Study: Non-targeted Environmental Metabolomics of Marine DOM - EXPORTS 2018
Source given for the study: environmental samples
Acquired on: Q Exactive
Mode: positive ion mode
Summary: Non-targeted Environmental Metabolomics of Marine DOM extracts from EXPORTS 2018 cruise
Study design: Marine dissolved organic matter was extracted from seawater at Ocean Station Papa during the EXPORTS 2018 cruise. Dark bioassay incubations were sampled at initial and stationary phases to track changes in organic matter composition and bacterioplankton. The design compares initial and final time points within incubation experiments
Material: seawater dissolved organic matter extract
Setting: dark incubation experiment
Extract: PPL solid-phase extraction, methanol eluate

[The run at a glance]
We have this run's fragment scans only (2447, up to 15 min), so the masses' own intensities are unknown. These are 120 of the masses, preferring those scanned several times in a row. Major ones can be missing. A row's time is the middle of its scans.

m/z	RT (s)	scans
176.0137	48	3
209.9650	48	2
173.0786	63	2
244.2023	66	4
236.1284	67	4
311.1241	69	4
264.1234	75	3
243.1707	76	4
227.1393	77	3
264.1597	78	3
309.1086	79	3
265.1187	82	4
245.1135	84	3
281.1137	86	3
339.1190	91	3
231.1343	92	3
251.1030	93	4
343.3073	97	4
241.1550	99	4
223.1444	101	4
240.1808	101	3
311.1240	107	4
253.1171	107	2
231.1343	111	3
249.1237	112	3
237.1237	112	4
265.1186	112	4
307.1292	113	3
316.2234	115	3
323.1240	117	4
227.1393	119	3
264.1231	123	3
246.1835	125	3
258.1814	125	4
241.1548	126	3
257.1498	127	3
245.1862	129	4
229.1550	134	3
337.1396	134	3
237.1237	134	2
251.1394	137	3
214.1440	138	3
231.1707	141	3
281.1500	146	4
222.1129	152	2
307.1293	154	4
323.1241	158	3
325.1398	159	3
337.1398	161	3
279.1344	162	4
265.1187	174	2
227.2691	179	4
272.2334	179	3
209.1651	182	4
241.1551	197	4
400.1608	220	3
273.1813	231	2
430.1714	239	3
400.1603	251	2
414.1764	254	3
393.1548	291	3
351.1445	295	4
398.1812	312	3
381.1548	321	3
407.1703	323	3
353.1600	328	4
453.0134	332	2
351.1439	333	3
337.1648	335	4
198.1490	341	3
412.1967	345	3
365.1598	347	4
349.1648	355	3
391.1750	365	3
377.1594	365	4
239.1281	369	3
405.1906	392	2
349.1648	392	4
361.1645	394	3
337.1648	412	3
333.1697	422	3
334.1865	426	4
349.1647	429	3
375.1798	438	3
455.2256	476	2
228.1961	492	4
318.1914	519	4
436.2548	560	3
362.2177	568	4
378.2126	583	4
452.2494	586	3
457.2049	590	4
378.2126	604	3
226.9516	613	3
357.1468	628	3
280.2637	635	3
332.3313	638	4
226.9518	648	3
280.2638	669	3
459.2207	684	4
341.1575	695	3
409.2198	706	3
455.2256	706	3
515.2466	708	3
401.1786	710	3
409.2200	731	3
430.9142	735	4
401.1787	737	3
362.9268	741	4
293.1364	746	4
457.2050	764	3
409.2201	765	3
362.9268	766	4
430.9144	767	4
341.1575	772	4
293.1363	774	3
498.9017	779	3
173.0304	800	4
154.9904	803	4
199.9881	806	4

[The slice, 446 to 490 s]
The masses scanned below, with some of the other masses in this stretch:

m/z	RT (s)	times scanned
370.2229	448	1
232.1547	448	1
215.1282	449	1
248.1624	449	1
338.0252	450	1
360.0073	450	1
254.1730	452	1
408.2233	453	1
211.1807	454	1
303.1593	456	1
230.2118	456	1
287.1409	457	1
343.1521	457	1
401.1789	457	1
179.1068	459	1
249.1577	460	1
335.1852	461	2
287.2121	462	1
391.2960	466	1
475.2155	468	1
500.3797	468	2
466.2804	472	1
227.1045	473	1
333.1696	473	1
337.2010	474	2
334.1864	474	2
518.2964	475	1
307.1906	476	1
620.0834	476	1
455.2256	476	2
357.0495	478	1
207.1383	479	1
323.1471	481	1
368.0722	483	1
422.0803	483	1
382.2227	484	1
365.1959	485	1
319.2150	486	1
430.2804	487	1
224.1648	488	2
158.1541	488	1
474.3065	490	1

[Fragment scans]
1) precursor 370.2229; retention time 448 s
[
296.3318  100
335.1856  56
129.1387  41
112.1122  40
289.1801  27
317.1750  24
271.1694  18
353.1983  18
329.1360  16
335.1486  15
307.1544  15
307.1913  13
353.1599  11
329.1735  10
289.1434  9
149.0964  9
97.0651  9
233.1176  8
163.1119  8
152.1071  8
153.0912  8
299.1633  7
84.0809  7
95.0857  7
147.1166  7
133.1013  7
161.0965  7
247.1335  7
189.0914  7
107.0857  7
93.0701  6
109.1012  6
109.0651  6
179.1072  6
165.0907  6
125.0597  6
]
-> The ion is C19H32NO6+.

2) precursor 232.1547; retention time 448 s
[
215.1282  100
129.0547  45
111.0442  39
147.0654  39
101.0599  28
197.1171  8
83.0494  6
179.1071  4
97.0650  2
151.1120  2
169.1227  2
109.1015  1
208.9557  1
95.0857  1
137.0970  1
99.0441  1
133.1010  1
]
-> The ion is C11H22NO4+.
Peak formulas, by exact mass: m/z 215.1282 C11H19O4+ (loss of NH3); m/z 197.1171 C11H17O3+ (loss of H2O + NH3); m/z 179.1071 C11H15O2+ (loss of 2 H2O + NH3); m/z 147.0654 C6H11O4+ (loss of C5H11N); m/z 129.0547 C6H9O3+; m/z 111.0442 C6H7O2+; m/z 101.0599 C5H9O2+; m/z 83.0494 C5H7O+

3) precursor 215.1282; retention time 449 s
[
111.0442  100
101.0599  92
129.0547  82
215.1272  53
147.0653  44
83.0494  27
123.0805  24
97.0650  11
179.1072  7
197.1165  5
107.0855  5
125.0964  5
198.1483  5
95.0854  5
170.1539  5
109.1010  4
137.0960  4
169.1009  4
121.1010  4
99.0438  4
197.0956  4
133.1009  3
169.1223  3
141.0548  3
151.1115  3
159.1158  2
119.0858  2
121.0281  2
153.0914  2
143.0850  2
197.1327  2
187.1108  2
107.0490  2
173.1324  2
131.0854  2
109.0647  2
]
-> The ion is C11H19O4+.
Peak formulas, by exact mass: m/z 215.1272 C11H19O4+ precursor; m/z 197.1165 C11H17O3+ (loss of H2O); m/z 179.1072 C11H15O2+ (loss of 2 H2O); m/z 147.0653 C6H11O4+ (loss of C5H8); m/z 137.0960 C9H13O+ (loss of C2H6O3); m/z 129.0547 C6H9O3+ (loss of C5H10O); m/z 125.0964 C8H13O+ (loss of C3H6O3); m/z 111.0442 C6H7O2+; m/z 109.1010 C8H13+; m/z 107.0855 C8H11+; m/z 101.0599 C5H9O2+; m/z 97.0650 C6H9O+; m/z 95.0854 C7H11+; m/z 83.0494 C5H7O+

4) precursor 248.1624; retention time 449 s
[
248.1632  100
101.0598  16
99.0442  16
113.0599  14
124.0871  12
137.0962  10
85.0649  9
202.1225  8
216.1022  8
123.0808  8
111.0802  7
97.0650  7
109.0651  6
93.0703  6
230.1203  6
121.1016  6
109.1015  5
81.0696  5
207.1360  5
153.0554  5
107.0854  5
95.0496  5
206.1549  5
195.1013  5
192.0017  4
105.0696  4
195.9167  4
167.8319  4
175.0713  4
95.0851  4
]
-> The ion is C13H23NNaO2+. Another ion of the same compound would help confirm this.
Peak formulas, by exact mass: m/z 248.1632 C13H23NNaO2+ precursor; m/z 207.1360 C11H20NaO2+ (loss of C2H3N); m/z 206.1549 C13H20NO+; m/z 137.0962 C9H13O+; m/z 121.1016 C9H13+; m/z 113.0599 C6H9O2+; m/z 111.0802 C7H11O+; m/z 109.1015 C8H13+; m/z 109.0651 C7H9O+; m/z 107.0854 C8H11+; m/z 105.0696 C8H9+; m/z 101.0598 C5H9O2+; m/z 99.0442 C5H7O2+; m/z 97.0650 C6H9O+; m/z 95.0851 C7H11+; m/z 95.0496 C6H7O+; m/z 93.0703 C7H9+; m/z 85.0649 C5H9O+; m/z 81.0696 C6H9+

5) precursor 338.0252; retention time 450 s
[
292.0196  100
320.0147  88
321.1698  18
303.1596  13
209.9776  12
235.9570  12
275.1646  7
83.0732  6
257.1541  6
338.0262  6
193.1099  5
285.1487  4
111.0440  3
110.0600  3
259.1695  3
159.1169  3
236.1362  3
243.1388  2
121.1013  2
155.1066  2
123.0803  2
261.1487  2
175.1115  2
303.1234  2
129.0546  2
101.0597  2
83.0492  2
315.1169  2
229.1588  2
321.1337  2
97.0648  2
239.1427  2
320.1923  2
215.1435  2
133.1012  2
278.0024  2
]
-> Candidate ion formulas, none certain: C15H13ClNO4S+ 0.56. If right, neutral C15H12ClNO4S, [M+H]+. Assuming C15H13ClNO4S+: assigned product ions: 320.0147 C15H11ClNO3S+, 292.0196 C14H11ClNO2S+, 209.9776 C9H5ClNOS+. Losses from the precursor: H2O to 320.0147, CH2O2 to 292.0196.

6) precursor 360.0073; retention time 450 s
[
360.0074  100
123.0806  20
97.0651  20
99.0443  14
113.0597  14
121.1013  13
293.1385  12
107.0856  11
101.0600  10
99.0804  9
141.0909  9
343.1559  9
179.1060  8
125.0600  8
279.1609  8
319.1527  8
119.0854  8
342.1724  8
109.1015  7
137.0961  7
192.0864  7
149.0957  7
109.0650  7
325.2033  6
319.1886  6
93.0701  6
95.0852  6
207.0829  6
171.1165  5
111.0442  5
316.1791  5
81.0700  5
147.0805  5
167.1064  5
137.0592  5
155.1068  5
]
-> Fragments with one fitting formula: 155.1068 C9H15O2+, 141.0909 C8H13O2+, 137.0961 C9H13O+, 125.0600 C7H9O2+, 121.1013 C9H13+, 119.0854 C9H11+, 113.0597 C6H9O2+, 111.0442 C6H7O2+, 109.1015 C8H13+, 109.0650 C7H9O+, 107.0856 C8H11+, 101.0600 C5H9O2+, 99.0804 C6H11O+, 99.0443 C5H7O2+, 97.0651 C6H9O+, 95.0852 C7H11+, 93.0701 C7H9+, 81.0700 C6H9+.

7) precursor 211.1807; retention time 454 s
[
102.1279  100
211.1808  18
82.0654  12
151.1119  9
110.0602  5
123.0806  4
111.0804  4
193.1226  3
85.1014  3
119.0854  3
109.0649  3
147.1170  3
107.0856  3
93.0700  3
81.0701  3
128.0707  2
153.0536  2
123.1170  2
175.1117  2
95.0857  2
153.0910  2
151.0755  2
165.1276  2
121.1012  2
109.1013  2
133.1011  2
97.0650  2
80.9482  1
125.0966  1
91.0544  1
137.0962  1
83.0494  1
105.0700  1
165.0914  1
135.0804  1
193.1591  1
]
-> C12H23N2O+; most likely C12H22N2O as [M+H]+. No structure assigned.
Peak formulas, by exact mass: m/z 211.1808 C12H23N2O+ precursor; m/z 151.1119 C10H15O+ (loss of C2H8N2); m/z 110.0602 C6H8NO+; m/z 102.1279 C6H16N+; m/z 82.0654 C5H8N+
Possible structures for C12H22N2O [M+H]+ (probability): 0.20 CCCCCCNC(=O)CCCCC#N (in silico); 0.80 none of these

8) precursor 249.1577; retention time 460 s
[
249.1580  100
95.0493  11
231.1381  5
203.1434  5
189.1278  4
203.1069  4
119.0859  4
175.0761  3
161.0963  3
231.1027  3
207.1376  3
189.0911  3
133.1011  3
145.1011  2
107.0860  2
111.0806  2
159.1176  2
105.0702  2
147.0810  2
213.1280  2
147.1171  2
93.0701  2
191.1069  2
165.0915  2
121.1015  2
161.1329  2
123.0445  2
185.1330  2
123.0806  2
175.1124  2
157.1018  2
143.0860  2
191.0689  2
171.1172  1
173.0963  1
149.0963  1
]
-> C12H22N2NaO2+; most likely C12H22N2O2 as [M+Na]+. No structure assigned. Another ion of the same compound would help confirm this.
Peak formulas, by exact mass: m/z 249.1580 C12H22N2NaO2+ precursor; m/z 175.1124 C12H15O+; m/z 165.0915 C10H13O2+; m/z 161.1329 C12H17+; m/z 161.0963 C11H13O+; m/z 159.1176 C12H15+; m/z 157.1018 C12H13+; m/z 149.0963 C10H13O+; m/z 147.1171 C11H15+; m/z 147.0810 C10H11O+; m/z 145.1011 C11H13+; m/z 143.0860 C11H11+; m/z 133.1011 C10H13+; m/z 123.0445 C7H7O2+; m/z 121.1015 C9H13+; m/z 119.0859 C9H11+; m/z 111.0806 C7H11O+; m/z 107.0860 C8H11+; m/z 105.0702 C8H9+; m/z 95.0493 C6H7O+; m/z 93.0701 C7H9+

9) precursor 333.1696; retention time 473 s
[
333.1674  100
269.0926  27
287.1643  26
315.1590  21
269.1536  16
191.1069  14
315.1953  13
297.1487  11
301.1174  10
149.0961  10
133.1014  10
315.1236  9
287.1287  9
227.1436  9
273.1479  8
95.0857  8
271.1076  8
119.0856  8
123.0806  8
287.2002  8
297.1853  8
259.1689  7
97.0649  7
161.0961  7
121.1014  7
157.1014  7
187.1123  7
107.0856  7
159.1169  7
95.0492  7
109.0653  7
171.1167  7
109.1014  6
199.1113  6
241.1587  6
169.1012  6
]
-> Losses from the precursor: H2O to 315.1590, 2 H2O to 297.1487, CH2O2 to 287.1643, CH2O2 + H2O to 269.1536. Fragments with one fitting formula: 171.1167 C13H15+, 169.1012 C13H13+, 159.1169 C12H15+, 157.1014 C12H13+, 149.0961 C10H13O+, 133.1014 C10H13+, 121.1014 C9H13+, 119.0856 C9H11+, 109.1014 C8H13+, 109.0653 C7H9O+, 107.0856 C8H11+, 97.0649 C6H9O+, 95.0857 C7H11+, 95.0492 C6H7O+.

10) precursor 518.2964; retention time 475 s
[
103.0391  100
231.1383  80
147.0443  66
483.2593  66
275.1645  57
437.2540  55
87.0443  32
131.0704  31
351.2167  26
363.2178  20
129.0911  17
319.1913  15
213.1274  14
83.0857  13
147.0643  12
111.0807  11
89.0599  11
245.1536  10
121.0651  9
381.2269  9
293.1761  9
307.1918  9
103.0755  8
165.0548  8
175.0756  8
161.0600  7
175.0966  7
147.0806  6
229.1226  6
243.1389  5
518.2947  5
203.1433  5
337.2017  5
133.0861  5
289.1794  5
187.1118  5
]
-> C25H44NO10+; most likely C25H40O10 as [M+NH4]+. No structure assigned.
Peak formulas, by exact mass: m/z 518.2947 C25H44NO10+ precursor; m/z 483.2593 C25H39O9+ (loss of H2O + NH3); m/z 437.2540 C24H37O7+; m/z 381.2269 C21H33O6+; m/z 351.2167 C20H31O5+; m/z 337.2017 C19H29O5+; m/z 307.1918 C18H27O4+; m/z 293.1761 C17H25O4+; m/z 275.1645 C17H23O3+; m/z 245.1536 C16H21O2+; m/z 243.1389 C16H19O2+; m/z 231.1383 C15H19O2+; m/z 229.1226 C15H17O2+; m/z 213.1274 C15H17O+; m/z 203.1433 C14H19O+; m/z 187.1118 C13H15O+; m/z 175.0966 C8H15O4+; m/z 175.0756 C11H11O2+; m/z 165.0548 C9H9O3+; m/z 161.0600 C10H9O2+; m/z 147.0806 C10H11O+; m/z 147.0443 C9H7O2+; m/z 133.0861 C6H13O3+; m/z 131.0704 C6H11O3+; m/z 129.0911 C7H13O2+; m/z 121.0651 C8H9O+; m/z 111.0807 C7H11O+; m/z 103.0755 C5H11O2+; m/z 103.0391 C4H7O3+; m/z 89.0599 C4H9O2+; m/z 87.0443 C4H7O2+; m/z 83.0857 C6H11+

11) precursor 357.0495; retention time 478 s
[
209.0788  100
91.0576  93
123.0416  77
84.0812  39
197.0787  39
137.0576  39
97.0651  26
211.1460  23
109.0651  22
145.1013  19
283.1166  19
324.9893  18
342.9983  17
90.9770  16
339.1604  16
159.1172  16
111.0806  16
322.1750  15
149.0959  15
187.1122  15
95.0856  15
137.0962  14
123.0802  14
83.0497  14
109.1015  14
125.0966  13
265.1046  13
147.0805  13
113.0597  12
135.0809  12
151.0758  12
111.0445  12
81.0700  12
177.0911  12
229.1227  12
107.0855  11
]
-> Fragments with one fitting formula: 151.0758 C9H11O2+, 149.0959 C10H13O+, 145.1013 C11H13+, 137.0962 C9H13O+, 135.0809 C9H11O+, 125.0966 C8H13O+, 113.0597 C6H9O2+, 111.0806 C7H11O+, 111.0445 C6H7O2+, 109.1015 C8H13+, 109.0651 C7H9O+, 107.0855 C8H11+, 97.0651 C6H9O+, 95.0856 C7H11+, 84.0812 C5H10N+, 83.0497 C5H7O+, 81.0700 C6H9+.

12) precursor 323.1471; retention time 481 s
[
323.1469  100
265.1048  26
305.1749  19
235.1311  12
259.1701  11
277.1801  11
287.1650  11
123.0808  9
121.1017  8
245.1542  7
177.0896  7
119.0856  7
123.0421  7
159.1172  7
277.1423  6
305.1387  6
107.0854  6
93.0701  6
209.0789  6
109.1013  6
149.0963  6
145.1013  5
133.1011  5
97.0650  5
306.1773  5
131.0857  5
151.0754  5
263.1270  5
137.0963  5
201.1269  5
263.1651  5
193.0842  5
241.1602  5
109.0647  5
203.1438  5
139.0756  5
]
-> Tentative composition C15H24NaO6+.
Peak formulas, by exact mass: m/z 323.1469 C15H24NaO6+ precursor; m/z 277.1423 C14H22NaO4+ (loss of CH2O2); m/z 265.1048 C12H18NaO5+ (loss of C3H6O); m/z 235.1311 C12H20NaO3+ (loss of C3H4O3); m/z 209.0789 C9H14NaO4+; m/z 203.1438 C14H19O+; m/z 201.1269 C14H17O+; m/z 193.0842 C9H14NaO3+; m/z 177.0896 C9H14NaO2+; m/z 159.1172 C12H15+; m/z 151.0754 C9H11O2+; m/z 149.0963 C10H13O+; m/z 145.1013 C11H13+; m/z 139.0756 C8H11O2+; m/z 137.0963 C9H13O+; m/z 133.1011 C10H13+; m/z 131.0857 C10H11+; m/z 123.0421 C5H8NaO2+; m/z 121.1017 C9H13+; m/z 119.0856 C9H11+; m/z 109.1013 C8H13+; m/z 109.0647 C7H9O+; m/z 107.0854 C8H11+; m/z 97.0650 C6H9O+; m/z 93.0701 C7H9+

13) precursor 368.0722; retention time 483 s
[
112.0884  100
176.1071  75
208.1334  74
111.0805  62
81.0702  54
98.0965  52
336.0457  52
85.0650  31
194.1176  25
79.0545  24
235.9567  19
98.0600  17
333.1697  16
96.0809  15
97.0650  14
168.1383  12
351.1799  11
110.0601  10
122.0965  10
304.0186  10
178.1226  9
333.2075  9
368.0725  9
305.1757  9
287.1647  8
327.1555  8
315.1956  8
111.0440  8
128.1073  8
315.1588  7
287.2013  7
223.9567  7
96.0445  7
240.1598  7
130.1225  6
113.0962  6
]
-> Losses from the precursor: CH4O to 336.0457. Fragments with one fitting formula: 130.1225 C7H16NO+, 128.1073 C7H14NO+, 122.0965 C8H12N+, 113.0962 C7H13O+, 111.0805 C7H11O+, 111.0440 C6H7O2+, 110.0601 C6H8NO+, 98.0965 C6H12N+, 98.0600 C5H8NO+, 97.0650 C6H9O+, 96.0809 C6H10N+, 96.0445 C5H6NO+, 85.0650 C5H9O+, 81.0702 C6H9+, 79.0545 C6H7+.

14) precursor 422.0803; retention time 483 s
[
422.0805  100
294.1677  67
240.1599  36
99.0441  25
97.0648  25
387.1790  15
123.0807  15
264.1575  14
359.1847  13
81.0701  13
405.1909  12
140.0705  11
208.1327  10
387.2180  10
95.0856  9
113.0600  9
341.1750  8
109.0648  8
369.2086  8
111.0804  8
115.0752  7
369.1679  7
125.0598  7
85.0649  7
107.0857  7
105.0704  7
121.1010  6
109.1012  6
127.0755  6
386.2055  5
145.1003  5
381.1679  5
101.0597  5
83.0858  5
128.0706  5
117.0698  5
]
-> Fragments with one fitting formula: 140.0705 C7H10NO2+, 128.0706 C6H10NO2+, 127.0755 C7H11O2+, 125.0598 C7H9O2+, 121.1010 C9H13+, 117.0698 C9H9+, 115.0752 C6H11O2+, 113.0600 C6H9O2+, 111.0804 C7H11O+, 109.1012 C8H13+, 109.0648 C7H9O+, 107.0857 C8H11+, 105.0704 C8H9+, 101.0597 C5H9O2+, 99.0441 C5H7O2+, 97.0648 C6H9O+, 95.0856 C7H11+, 85.0649 C5H9O+, 83.0858 C6H11+, 81.0701 C6H9+.

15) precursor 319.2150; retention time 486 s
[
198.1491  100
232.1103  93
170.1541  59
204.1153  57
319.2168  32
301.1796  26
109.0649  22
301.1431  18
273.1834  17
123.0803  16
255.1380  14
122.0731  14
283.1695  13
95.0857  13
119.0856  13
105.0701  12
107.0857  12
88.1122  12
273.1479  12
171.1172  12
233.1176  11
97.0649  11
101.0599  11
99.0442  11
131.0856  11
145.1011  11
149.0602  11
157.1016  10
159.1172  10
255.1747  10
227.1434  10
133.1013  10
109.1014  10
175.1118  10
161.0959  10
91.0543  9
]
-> Fragments with one fitting formula: 171.1172 C13H15+, 170.1541 C10H20NO+, 159.1172 C12H15+, 157.1016 C12H13+, 145.1011 C11H13+, 133.1013 C10H13+, 131.0856 C10H11+, 119.0856 C9H11+, 109.1014 C8H13+, 109.0649 C7H9O+, 107.0857 C8H11+, 105.0701 C8H9+, 101.0599 C5H9O2+, 99.0442 C5H7O2+, 97.0649 C6H9O+, 95.0857 C7H11+, 91.0543 C7H7+, 88.1122 C5H14N+.

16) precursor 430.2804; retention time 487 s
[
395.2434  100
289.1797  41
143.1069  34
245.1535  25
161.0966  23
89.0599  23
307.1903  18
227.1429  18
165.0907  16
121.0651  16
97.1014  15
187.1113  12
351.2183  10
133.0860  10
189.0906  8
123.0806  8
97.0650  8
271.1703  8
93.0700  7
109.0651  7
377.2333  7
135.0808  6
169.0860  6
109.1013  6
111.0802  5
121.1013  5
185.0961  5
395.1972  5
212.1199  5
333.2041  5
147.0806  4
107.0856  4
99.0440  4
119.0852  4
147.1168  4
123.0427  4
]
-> C22H40NO7+; most likely C22H36O7 as [M+NH4]+. No structure assigned.
Peak formulas, by exact mass: m/z 395.2434 C22H35O6+ (loss of H2O + NH3); m/z 377.2333 C22H33O5+ (loss of 2 H2O + NH3); m/z 227.1429 C16H19O+; m/z 189.0906 C12H13O2+; m/z 187.1113 C13H15O+; m/z 185.0961 C13H13O+; m/z 169.0860 C9H13O3+; m/z 165.0907 C10H13O2+; m/z 161.0966 C11H13O+; m/z 147.1168 C11H15+; m/z 147.0806 C10H11O+; m/z 143.1069 C8H15O2+; m/z 135.0808 C9H11O+; m/z 133.0860 C6H13O3+; m/z 121.1013 C9H13+; m/z 121.0651 C8H9O+; m/z 119.0852 C9H11+; m/z 111.0802 C7H11O+; m/z 109.1013 C8H13+; m/z 109.0651 C7H9O+; m/z 107.0856 C8H11+; m/z 99.0440 C5H7O2+; m/z 97.1014 C7H13+; m/z 97.0650 C6H9O+; m/z 93.0700 C7H9+; m/z 89.0599 C4H9O2+

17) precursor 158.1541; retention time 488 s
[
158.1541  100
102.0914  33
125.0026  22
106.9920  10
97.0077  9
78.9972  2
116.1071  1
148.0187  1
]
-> C9H20NO+; most likely C9H19NO as [M+H]+. No structure assigned.

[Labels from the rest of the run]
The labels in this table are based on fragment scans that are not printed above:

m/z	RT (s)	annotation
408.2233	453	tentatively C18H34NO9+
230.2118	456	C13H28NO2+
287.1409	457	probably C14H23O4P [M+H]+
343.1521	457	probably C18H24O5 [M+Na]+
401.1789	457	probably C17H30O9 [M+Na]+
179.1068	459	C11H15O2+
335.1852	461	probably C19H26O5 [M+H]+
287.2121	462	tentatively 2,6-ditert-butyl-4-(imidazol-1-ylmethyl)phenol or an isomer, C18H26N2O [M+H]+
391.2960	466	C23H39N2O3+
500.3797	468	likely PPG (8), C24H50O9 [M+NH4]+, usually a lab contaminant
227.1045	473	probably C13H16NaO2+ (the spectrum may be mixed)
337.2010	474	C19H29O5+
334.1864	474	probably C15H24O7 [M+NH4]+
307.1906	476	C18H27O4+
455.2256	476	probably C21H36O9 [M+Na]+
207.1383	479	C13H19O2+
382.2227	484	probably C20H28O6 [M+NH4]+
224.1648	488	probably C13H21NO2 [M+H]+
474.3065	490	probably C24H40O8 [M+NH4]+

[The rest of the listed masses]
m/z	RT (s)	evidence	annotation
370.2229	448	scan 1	probably C19H32NO6+
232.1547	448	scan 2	C11H22NO4+
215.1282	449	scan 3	C11H19O4+
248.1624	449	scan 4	probably C13H23NNaO2+
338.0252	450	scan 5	no label
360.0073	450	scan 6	no label
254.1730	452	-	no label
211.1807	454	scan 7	probably C12H22N2O [M+H]+
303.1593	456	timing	probably [M+H-H2O]+ of the molecule that gives 343.1521 (C18H24O5)
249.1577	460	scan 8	probably C12H22N2O2 [M+Na]+
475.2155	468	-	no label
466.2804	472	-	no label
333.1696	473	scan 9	no label
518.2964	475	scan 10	probably C25H40O10 [M+NH4]+
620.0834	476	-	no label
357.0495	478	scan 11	no label
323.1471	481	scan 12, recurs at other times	tentatively C15H24NaO6+ (perhaps background, or a peak's tail)
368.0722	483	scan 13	no label
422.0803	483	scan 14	no label
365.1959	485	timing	probably [M+H]+ of the molecule that gives 382.2227 (C20H28O6)
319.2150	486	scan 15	no label
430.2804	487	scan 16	probably C22H36O7 [M+NH4]+
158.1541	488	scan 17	probably C9H19NO [M+H]+

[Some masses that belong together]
- At 457 s, 2 masses probably come from one molecule, C18H24O5: 343.1521 [M+Na]+ and 303.1593 [M+H-H2O]+.
- At 484 s, 2 masses probably come from one molecule, C20H28O6: 382.2227 [M+NH4]+ and 365.1959 [M+H]+.